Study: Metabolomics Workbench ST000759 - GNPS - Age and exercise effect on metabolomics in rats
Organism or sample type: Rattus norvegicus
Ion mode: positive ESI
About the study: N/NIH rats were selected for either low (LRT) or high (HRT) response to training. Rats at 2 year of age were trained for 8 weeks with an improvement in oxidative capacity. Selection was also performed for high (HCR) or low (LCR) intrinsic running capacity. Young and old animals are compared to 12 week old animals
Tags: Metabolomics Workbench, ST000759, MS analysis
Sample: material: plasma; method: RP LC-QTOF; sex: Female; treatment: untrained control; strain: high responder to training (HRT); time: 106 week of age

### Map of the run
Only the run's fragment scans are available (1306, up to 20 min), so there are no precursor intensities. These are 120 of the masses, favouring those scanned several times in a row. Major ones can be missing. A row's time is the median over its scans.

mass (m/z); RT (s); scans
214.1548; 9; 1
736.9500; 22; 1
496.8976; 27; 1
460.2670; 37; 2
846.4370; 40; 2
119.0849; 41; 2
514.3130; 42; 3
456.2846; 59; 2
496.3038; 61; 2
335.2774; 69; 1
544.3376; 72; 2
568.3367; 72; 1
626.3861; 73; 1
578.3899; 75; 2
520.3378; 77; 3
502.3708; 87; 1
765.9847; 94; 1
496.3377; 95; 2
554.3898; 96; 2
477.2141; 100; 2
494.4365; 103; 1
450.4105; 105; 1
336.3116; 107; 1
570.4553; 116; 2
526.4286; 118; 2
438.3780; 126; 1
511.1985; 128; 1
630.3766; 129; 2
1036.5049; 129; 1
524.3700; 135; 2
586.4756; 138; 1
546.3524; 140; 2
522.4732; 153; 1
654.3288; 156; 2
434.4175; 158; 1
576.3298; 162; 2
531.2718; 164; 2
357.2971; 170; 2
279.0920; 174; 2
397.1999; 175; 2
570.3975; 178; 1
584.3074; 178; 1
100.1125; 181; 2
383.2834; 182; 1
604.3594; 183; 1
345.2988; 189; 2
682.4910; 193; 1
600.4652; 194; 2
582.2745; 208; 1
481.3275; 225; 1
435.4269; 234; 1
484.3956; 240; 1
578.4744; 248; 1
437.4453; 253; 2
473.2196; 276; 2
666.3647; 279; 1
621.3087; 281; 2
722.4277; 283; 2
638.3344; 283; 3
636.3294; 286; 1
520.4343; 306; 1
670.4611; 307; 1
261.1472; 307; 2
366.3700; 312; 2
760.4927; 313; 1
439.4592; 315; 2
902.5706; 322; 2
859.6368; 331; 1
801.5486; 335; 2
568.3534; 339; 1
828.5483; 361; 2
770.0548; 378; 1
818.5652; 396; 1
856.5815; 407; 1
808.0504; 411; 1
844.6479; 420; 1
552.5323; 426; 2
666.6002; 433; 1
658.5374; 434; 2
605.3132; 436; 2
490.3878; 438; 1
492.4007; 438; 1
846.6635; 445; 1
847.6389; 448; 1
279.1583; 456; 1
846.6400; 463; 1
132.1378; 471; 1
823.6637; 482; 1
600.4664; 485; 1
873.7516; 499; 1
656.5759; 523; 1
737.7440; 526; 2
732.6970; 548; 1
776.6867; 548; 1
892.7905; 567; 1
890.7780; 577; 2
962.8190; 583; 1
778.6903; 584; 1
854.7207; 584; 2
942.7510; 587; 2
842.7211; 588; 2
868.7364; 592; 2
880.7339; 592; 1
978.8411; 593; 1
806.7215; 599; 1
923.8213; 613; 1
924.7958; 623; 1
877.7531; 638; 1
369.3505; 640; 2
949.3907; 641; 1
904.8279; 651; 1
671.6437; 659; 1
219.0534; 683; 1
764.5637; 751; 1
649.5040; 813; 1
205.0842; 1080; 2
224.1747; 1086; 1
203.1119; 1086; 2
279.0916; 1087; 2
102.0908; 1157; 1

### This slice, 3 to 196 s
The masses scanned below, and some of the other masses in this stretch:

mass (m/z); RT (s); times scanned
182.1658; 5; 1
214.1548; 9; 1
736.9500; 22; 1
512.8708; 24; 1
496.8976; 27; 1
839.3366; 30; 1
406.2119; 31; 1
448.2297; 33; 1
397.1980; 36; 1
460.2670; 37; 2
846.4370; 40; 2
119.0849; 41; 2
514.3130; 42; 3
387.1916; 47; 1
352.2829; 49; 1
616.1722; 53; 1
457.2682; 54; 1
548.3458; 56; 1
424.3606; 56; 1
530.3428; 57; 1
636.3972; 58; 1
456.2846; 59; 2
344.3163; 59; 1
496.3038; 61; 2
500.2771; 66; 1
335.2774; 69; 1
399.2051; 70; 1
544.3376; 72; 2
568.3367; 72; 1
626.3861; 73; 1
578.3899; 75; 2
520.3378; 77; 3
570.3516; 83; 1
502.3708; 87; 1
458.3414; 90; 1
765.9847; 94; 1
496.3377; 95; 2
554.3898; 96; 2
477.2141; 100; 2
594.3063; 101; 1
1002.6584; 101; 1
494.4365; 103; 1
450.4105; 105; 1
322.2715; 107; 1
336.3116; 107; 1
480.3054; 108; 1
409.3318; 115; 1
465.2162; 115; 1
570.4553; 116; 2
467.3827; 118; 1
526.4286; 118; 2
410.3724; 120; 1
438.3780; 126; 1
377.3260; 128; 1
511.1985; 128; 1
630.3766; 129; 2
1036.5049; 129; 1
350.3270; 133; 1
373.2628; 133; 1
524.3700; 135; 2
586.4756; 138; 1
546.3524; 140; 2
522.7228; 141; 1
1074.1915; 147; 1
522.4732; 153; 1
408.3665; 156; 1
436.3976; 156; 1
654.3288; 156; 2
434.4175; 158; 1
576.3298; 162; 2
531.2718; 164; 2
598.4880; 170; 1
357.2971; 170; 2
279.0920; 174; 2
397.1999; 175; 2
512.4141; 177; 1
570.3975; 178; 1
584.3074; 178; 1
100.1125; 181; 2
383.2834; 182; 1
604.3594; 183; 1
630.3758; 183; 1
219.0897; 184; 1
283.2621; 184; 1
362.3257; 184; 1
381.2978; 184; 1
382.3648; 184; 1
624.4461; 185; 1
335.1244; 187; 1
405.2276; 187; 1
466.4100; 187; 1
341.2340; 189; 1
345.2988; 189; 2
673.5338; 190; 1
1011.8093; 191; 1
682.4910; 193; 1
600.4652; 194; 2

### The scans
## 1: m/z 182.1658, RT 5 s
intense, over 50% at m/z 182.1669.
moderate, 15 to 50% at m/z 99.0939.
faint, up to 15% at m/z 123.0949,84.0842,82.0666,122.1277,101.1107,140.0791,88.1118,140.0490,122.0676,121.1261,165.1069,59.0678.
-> Small ions: 88.1118 C5H14N+. Formula: undetermined. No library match.

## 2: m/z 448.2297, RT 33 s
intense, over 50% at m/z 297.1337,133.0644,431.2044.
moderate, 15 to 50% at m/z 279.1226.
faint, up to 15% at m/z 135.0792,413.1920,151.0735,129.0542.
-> Likely formula C24H30O7 ([M+NH4]+, ion C24H34NO7+). (p = 0.97).
Annotated peaks:
129.0542 C6H9O3+
133.0644 C9H9O+
279.1226 C15H19O5+ (loss of C9H15NO2)
297.1337 C15H21O6+ (loss of C9H13NO)

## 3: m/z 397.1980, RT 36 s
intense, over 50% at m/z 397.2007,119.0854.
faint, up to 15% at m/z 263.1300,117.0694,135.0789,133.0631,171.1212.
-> Composition C24H29O5+; not identified further. (p = 0.96).
Structure candidates for C24H30O6 [M+H-H2O]+, most likely first:
Dimethyldibenzylidene sorbitol, Cc1ccc(C2OC3COC(c4ccc(C)c(C)c4)OC3C(C(O)CO)O2)cc1C 21%
Cc1ccc(C)c(C2OC3COC(c4cc(C)ccc4C)OC3C(C(O)CO)O2)c1 7%
other 72%
Annotated peaks:
117.0694 C9H9+
119.0854 C9H11+
263.1300 C15H19O4+ (loss of C9H10O)
397.2007 precursor

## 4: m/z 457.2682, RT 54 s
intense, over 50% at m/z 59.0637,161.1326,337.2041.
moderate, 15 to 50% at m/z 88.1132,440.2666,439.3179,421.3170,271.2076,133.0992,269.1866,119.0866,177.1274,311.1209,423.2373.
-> Small ions: 161.1326 C12H17+, 119.0866 C9H11+, 88.1132 C5H14N+. Formula: undetermined. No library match.

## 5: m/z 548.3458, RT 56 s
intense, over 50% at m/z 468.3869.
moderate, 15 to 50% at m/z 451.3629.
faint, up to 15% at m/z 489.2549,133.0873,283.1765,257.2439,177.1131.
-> Tentative composition C24H54NO10S+.

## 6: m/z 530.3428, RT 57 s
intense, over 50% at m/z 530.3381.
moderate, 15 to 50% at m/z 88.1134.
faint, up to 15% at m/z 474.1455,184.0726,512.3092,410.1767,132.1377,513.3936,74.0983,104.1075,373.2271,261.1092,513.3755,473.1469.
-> Small ions: 132.1377 C7H18NO+, 104.1075 C5H14NO+. Formula: undetermined. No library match.

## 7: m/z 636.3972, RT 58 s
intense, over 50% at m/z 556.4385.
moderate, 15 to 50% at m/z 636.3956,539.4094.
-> Candidate ion formulas, none certain: C35H59NO7P+ 0.22. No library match.

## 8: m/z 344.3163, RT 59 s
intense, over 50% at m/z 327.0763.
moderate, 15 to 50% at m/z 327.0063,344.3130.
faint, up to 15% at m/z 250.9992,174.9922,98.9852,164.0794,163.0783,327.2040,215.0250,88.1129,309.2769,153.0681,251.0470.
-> Tentative composition C20H42NO3+. Much of the strong signal is not assigned to this ion.

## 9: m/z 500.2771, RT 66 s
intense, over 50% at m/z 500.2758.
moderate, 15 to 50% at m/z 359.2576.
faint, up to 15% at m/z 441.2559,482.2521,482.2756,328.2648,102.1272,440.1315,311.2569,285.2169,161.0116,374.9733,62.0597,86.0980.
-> Fragments are those of a lysophosphatidylethanolamine. Mass fits LPE 20:5, C25H42NO7P, as [M+H]+. The chain is known only by its carbons and double bonds.
Annotated peaks:
62.0597 C2H8NO+
102.1272 C6H16N+
311.2569 C19H35O3+ (loss of C6H8NO4P)
328.2648 C22H34NO+ (loss of C3H9O6P)
359.2576 C23H35O3+ (loss of C2H8NO4P)
500.2758 precursor

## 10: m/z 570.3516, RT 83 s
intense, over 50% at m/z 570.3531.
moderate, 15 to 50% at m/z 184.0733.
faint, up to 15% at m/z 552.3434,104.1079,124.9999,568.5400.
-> [M+H]+ of LPC 22:5, C30H52NO7P (rule-based lipid annotation). Double-bond position and branching are not determined.
Annotated peaks:
104.1079 C5H14NO+
124.9999 C2H6O4P+
184.0733 C5H15NO4P+
552.3434 C30H51NO6P+ (loss of H2O)
570.3531 precursor

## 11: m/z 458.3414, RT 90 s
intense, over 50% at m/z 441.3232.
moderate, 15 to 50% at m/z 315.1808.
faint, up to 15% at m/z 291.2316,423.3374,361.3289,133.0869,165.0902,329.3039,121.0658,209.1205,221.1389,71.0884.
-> Small ions: 133.0869 C6H13O3+, 121.0658 C8H9O+. Formula: undetermined. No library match.

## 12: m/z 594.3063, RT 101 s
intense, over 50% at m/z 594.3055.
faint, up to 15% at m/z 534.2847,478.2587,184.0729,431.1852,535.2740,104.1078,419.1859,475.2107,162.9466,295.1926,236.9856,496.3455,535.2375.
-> Small ions: 104.1078 C5H14NO+. Commonly read as 104.1078 (choline), though other structures fit. Candidate ion formulas, none certain: C29H49NNaO8S+ 0.10. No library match.

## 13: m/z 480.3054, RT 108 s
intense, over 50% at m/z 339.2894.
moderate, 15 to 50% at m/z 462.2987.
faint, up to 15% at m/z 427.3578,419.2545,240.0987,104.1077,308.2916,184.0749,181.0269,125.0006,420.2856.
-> Composition C23H47NO7P+; not identified further. (p = 1.00). Likely class: Glycerophospholipids.
Annotated peaks:
104.1077 C5H14NO+
125.0006 C2H6O4P+
181.0269 C5H10O5P+
184.0749 C12H10NO+
240.0987 C8H19NO5P+
339.2894 C21H39O3+ (loss of C2H8NO4P)
419.2545 C21H40O6P+ (loss of C2H7NO)
462.2987 C23H45NO6P+ (loss of H2O)

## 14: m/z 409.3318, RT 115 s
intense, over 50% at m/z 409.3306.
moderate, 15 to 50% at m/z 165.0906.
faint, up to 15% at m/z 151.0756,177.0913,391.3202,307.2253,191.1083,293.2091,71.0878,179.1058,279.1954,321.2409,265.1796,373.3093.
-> Candidate ion formulas, none certain: C25H45O4+ 0.61. The first would be C25H44O4 as [M+H]+. Assuming C25H45O4+: assigned product ions: 391.3202 C25H43O3+, 373.3093 C25H41O2+, 279.1954 C17H27O3+, 265.1796 C16H25O3+, 177.0913 C11H13O2+, 165.0906 C10H13O2+, 151.0756 C9H11O2+. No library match.

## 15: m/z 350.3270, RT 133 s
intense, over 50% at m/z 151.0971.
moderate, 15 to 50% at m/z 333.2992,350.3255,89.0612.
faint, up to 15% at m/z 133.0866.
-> [M+NH4]+ of C19H40O4; a weak lead is 2-[2-(2-tridecoxyethoxy)ethoxy]ethanol, CCCCCCCCCCCCCOCCOCCOCCO or something close to it. (p = 0.51). Likely class: Organooxygen compounds.
Annotated peaks:
151.0971 C6H15O4+ (loss of C13H29N)
333.2992 C19H41O4+ (loss of NH3)
350.3255 precursor

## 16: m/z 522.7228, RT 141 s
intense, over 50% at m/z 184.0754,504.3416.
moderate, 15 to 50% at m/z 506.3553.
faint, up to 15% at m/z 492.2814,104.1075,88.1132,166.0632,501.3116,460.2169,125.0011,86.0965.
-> Small ions: 104.1075 C5H14NO+, 88.1132 C5H14N+. Formula: undetermined. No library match.

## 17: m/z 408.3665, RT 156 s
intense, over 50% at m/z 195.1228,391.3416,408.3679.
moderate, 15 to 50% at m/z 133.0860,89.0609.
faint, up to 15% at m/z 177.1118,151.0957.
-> [M+NH4]+ of C22H46O5; a weak lead is 2-[2-[2-(2-tetradecoxyethoxy)ethoxy]ethoxy]ethanol, CCCCCCCCCCCCCCOCCOCCOCCOCCO or something close to it. (p = 0.51). Likely class: Organooxygen compounds.
Annotated peaks:
195.1228 C8H19O5+
391.3416 C22H47O5+ (loss of NH3)
408.3679 precursor

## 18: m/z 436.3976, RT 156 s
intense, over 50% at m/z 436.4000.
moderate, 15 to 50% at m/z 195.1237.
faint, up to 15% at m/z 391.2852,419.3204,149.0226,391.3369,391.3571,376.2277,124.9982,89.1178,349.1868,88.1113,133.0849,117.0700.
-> Tentative composition C24H54NO5+. A better scan would help confirm this.

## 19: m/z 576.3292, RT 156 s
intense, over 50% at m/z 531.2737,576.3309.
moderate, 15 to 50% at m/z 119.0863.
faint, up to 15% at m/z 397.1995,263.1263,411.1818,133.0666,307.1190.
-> Precursor loses C2H7N to 531.2737. Small ions: 119.0863 C9H11+. Formula: undetermined. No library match.

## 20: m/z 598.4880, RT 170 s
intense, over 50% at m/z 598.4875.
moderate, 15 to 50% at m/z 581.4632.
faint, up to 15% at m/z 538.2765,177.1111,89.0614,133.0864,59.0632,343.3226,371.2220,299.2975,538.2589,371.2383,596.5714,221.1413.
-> Precursor loses NH3 to 581.4632. Small ions: 133.0864 C6H13O3+. Formula: undetermined. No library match.

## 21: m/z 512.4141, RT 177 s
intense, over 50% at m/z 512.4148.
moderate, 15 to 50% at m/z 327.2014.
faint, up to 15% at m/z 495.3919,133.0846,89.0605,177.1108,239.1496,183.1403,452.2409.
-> Tentative composition C26H58NO8+. The call may need more than this one scan. (p = 0.59).
Structure candidates for C26H54O8 [M+NH4]+, most likely first:
Dodecylheptaglycol, CCCCCCCCCCCCOCCOCCOCCOCCOCCOCCOCCO 33%
other 67%
Annotated peaks:
89.0605 C4H9O2+
239.1496 C10H23O6+
327.2014 C14H31O8+ (loss of C12H27N)
495.3919 C26H55O8+ (loss of NH3)
512.4148 precursor

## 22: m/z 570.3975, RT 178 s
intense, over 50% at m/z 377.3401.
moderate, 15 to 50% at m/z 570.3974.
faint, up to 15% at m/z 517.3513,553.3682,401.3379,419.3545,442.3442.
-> [M+NH4]+ of C31H52O8; a weak lead is CCCCCCCCCCCCCCCCCCCc1cc(O)cc(OC2OC(C(=O)O)C(O)C(O)C2O)c1 or something close to it. (p = 0.70).
Annotated peaks:
377.3401 C25H45O2+ (loss of C6H11NO6)
517.3513 C31H49O6+ (loss of 2 H2O + NH3)
570.3974 precursor

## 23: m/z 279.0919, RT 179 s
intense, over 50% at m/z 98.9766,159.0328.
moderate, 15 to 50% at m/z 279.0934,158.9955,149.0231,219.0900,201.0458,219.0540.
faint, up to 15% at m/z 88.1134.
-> Reads as metal adduct ion. (p = 0.62)

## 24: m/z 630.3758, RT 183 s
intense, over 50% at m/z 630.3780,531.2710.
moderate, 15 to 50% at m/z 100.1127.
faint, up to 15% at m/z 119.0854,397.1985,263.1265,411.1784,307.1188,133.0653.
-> Small ions: 119.0854 C9H11+, 100.1127 C6H14N+. Formula: undetermined. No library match.

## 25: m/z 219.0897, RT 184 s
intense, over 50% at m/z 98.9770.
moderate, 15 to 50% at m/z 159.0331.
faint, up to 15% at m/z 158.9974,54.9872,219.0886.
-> Reads as metal adduct ion. (p = 0.71)

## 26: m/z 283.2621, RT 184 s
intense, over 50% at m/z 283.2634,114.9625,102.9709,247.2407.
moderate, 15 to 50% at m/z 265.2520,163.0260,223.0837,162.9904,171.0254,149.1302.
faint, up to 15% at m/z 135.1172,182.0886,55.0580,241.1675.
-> Tentative composition C18H35O2+.

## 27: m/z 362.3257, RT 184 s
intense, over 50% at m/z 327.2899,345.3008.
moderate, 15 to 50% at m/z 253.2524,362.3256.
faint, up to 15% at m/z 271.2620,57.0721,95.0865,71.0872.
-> Probably MG 17:0, C20H40O4, as [M+NH4]+. (p = 0.83).
Annotated peaks:
95.0865 C7H11+
253.2524 C17H33O+
327.2899 C20H39O3+ (loss of H2O + NH3)
345.3008 C20H41O4+ (loss of NH3)
362.3256 precursor

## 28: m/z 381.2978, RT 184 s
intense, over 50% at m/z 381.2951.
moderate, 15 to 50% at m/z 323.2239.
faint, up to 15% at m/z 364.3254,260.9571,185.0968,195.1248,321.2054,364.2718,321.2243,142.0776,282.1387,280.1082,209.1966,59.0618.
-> Candidate ion formulas, none certain: C23H41O4+ 0.19. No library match.

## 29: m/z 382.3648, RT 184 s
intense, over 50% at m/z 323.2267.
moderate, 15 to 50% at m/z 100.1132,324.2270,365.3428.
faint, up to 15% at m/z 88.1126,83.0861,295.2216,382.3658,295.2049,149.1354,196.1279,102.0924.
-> Tentative composition C24H48NO2+. This ion alone may not settle the call.

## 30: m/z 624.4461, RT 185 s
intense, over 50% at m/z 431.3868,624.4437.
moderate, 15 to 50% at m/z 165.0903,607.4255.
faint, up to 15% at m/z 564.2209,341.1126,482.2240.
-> Precursor loses NH3 to 607.4255. Candidate ion formulas, none certain: C35H62NO8+ 0.29. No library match.

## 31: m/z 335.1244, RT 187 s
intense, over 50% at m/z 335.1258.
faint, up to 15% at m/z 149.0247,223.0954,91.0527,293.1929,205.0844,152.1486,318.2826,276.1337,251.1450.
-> Tentative composition C19H20NaO4+.

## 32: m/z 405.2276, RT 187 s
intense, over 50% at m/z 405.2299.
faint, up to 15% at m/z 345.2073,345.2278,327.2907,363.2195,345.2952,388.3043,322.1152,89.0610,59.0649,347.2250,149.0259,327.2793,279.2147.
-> Precursor loses C2H2O to 363.2195, C2H4O2 to 345.2073. Formula: undetermined. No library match.

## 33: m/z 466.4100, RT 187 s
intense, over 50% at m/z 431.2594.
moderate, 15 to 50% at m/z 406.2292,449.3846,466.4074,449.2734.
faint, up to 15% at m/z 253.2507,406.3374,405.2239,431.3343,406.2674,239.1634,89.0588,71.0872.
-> Likely formula C25H52O6 ([M+NH4]+, ion C25H56NO6+).

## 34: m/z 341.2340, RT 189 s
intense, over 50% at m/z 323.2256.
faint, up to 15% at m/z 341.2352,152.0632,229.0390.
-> Probably not a sample metabolite as such: calcium adduct ion, CaC18H37O3+. (p = 0.53)

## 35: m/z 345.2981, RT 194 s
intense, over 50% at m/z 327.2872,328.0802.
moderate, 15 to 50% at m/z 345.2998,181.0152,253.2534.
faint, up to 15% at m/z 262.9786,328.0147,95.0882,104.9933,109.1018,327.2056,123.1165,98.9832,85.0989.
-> Tentative composition C20H41O4+. The call may need more than this one scan.

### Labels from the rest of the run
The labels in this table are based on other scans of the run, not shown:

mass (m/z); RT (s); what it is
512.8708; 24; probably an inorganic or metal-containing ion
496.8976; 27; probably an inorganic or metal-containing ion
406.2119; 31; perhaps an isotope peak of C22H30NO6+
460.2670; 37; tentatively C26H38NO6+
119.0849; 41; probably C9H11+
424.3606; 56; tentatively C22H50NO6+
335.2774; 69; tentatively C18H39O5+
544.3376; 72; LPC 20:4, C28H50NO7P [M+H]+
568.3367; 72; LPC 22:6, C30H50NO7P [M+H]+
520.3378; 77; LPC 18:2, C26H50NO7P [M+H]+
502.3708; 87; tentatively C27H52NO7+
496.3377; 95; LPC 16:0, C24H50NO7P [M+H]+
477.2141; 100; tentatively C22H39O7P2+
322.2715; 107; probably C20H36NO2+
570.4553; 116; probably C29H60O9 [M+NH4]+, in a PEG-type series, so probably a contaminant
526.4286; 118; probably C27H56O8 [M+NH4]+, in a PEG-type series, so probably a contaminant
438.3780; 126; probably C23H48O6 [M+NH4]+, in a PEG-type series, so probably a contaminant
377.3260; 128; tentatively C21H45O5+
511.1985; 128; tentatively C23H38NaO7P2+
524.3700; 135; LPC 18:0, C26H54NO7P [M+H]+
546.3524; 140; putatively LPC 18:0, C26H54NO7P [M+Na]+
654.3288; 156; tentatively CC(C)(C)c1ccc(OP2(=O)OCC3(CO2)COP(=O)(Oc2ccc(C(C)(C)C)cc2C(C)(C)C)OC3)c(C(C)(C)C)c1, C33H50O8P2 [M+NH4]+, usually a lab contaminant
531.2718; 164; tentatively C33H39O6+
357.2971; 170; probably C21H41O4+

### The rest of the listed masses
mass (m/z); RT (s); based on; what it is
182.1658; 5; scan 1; unassigned
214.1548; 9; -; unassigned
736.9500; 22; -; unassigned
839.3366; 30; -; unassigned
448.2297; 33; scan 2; probably C24H30O7 [M+NH4]+
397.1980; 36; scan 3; C24H29O5+
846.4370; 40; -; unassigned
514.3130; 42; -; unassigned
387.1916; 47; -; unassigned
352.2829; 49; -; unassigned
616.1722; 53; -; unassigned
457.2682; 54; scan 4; unassigned
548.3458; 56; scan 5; tentatively C24H54NO10S+
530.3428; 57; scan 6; unassigned
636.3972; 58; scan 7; unassigned
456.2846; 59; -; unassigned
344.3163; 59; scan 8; tentatively C20H42NO3+ (the spectrum may be mixed)
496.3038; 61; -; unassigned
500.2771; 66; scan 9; LPE 20:5, C25H42NO7P [M+H]+
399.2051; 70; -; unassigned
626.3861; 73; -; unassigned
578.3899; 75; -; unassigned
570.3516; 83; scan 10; LPC 22:5, C30H52NO7P [M+H]+
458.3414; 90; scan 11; unassigned
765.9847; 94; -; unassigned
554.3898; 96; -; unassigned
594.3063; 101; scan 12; unassigned
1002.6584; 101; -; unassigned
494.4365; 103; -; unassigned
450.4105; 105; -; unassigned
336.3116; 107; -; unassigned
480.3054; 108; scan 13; C23H47NO7P+
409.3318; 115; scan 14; unassigned
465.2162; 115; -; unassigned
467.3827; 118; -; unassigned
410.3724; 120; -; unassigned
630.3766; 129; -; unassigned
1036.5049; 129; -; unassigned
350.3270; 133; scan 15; tentatively 2-[2-(2-tridecoxyethoxy)ethoxy]ethanol or an isomer, C19H40O4 [M+NH4]+, usually a lab contaminant
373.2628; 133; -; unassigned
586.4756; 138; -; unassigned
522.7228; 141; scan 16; unassigned
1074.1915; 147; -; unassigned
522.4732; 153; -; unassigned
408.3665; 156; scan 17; tentatively 2-[2-[2-(2-tetradecoxyethoxy)ethoxy]ethoxy]ethanol or an isomer, C22H46O5 [M+NH4]+, usually a lab contaminant
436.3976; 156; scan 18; tentatively C24H54NO5+
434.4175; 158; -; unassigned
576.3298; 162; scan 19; unassigned
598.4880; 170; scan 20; unassigned
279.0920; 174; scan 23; probably a metal adduct ion
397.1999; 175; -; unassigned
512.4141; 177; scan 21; tentatively C26H58NO8+
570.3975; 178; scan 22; tentatively CCCCCCCCCCCCCCCCCCCc1cc(O)cc(OC2OC(C(=O)O)C(O)C(O)C2O)c1 or an isomer, C31H52O8 [M+NH4]+
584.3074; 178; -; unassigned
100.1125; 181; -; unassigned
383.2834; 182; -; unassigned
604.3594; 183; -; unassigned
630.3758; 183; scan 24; unassigned
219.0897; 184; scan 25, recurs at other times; probably a metal adduct ion (perhaps background, or a peak's tail)
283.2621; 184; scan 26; tentatively C18H35O2+
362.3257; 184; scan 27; likely MG 17:0, C20H40O4 [M+NH4]+
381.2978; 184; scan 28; unassigned
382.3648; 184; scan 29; tentatively C24H48NO2+
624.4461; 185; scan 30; unassigned
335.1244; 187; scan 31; tentatively C19H20NaO4+
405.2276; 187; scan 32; unassigned
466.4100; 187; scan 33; probably C25H52O6 [M+NH4]+
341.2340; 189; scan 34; probably a calcium adduct ion
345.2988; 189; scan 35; tentatively C20H41O4+
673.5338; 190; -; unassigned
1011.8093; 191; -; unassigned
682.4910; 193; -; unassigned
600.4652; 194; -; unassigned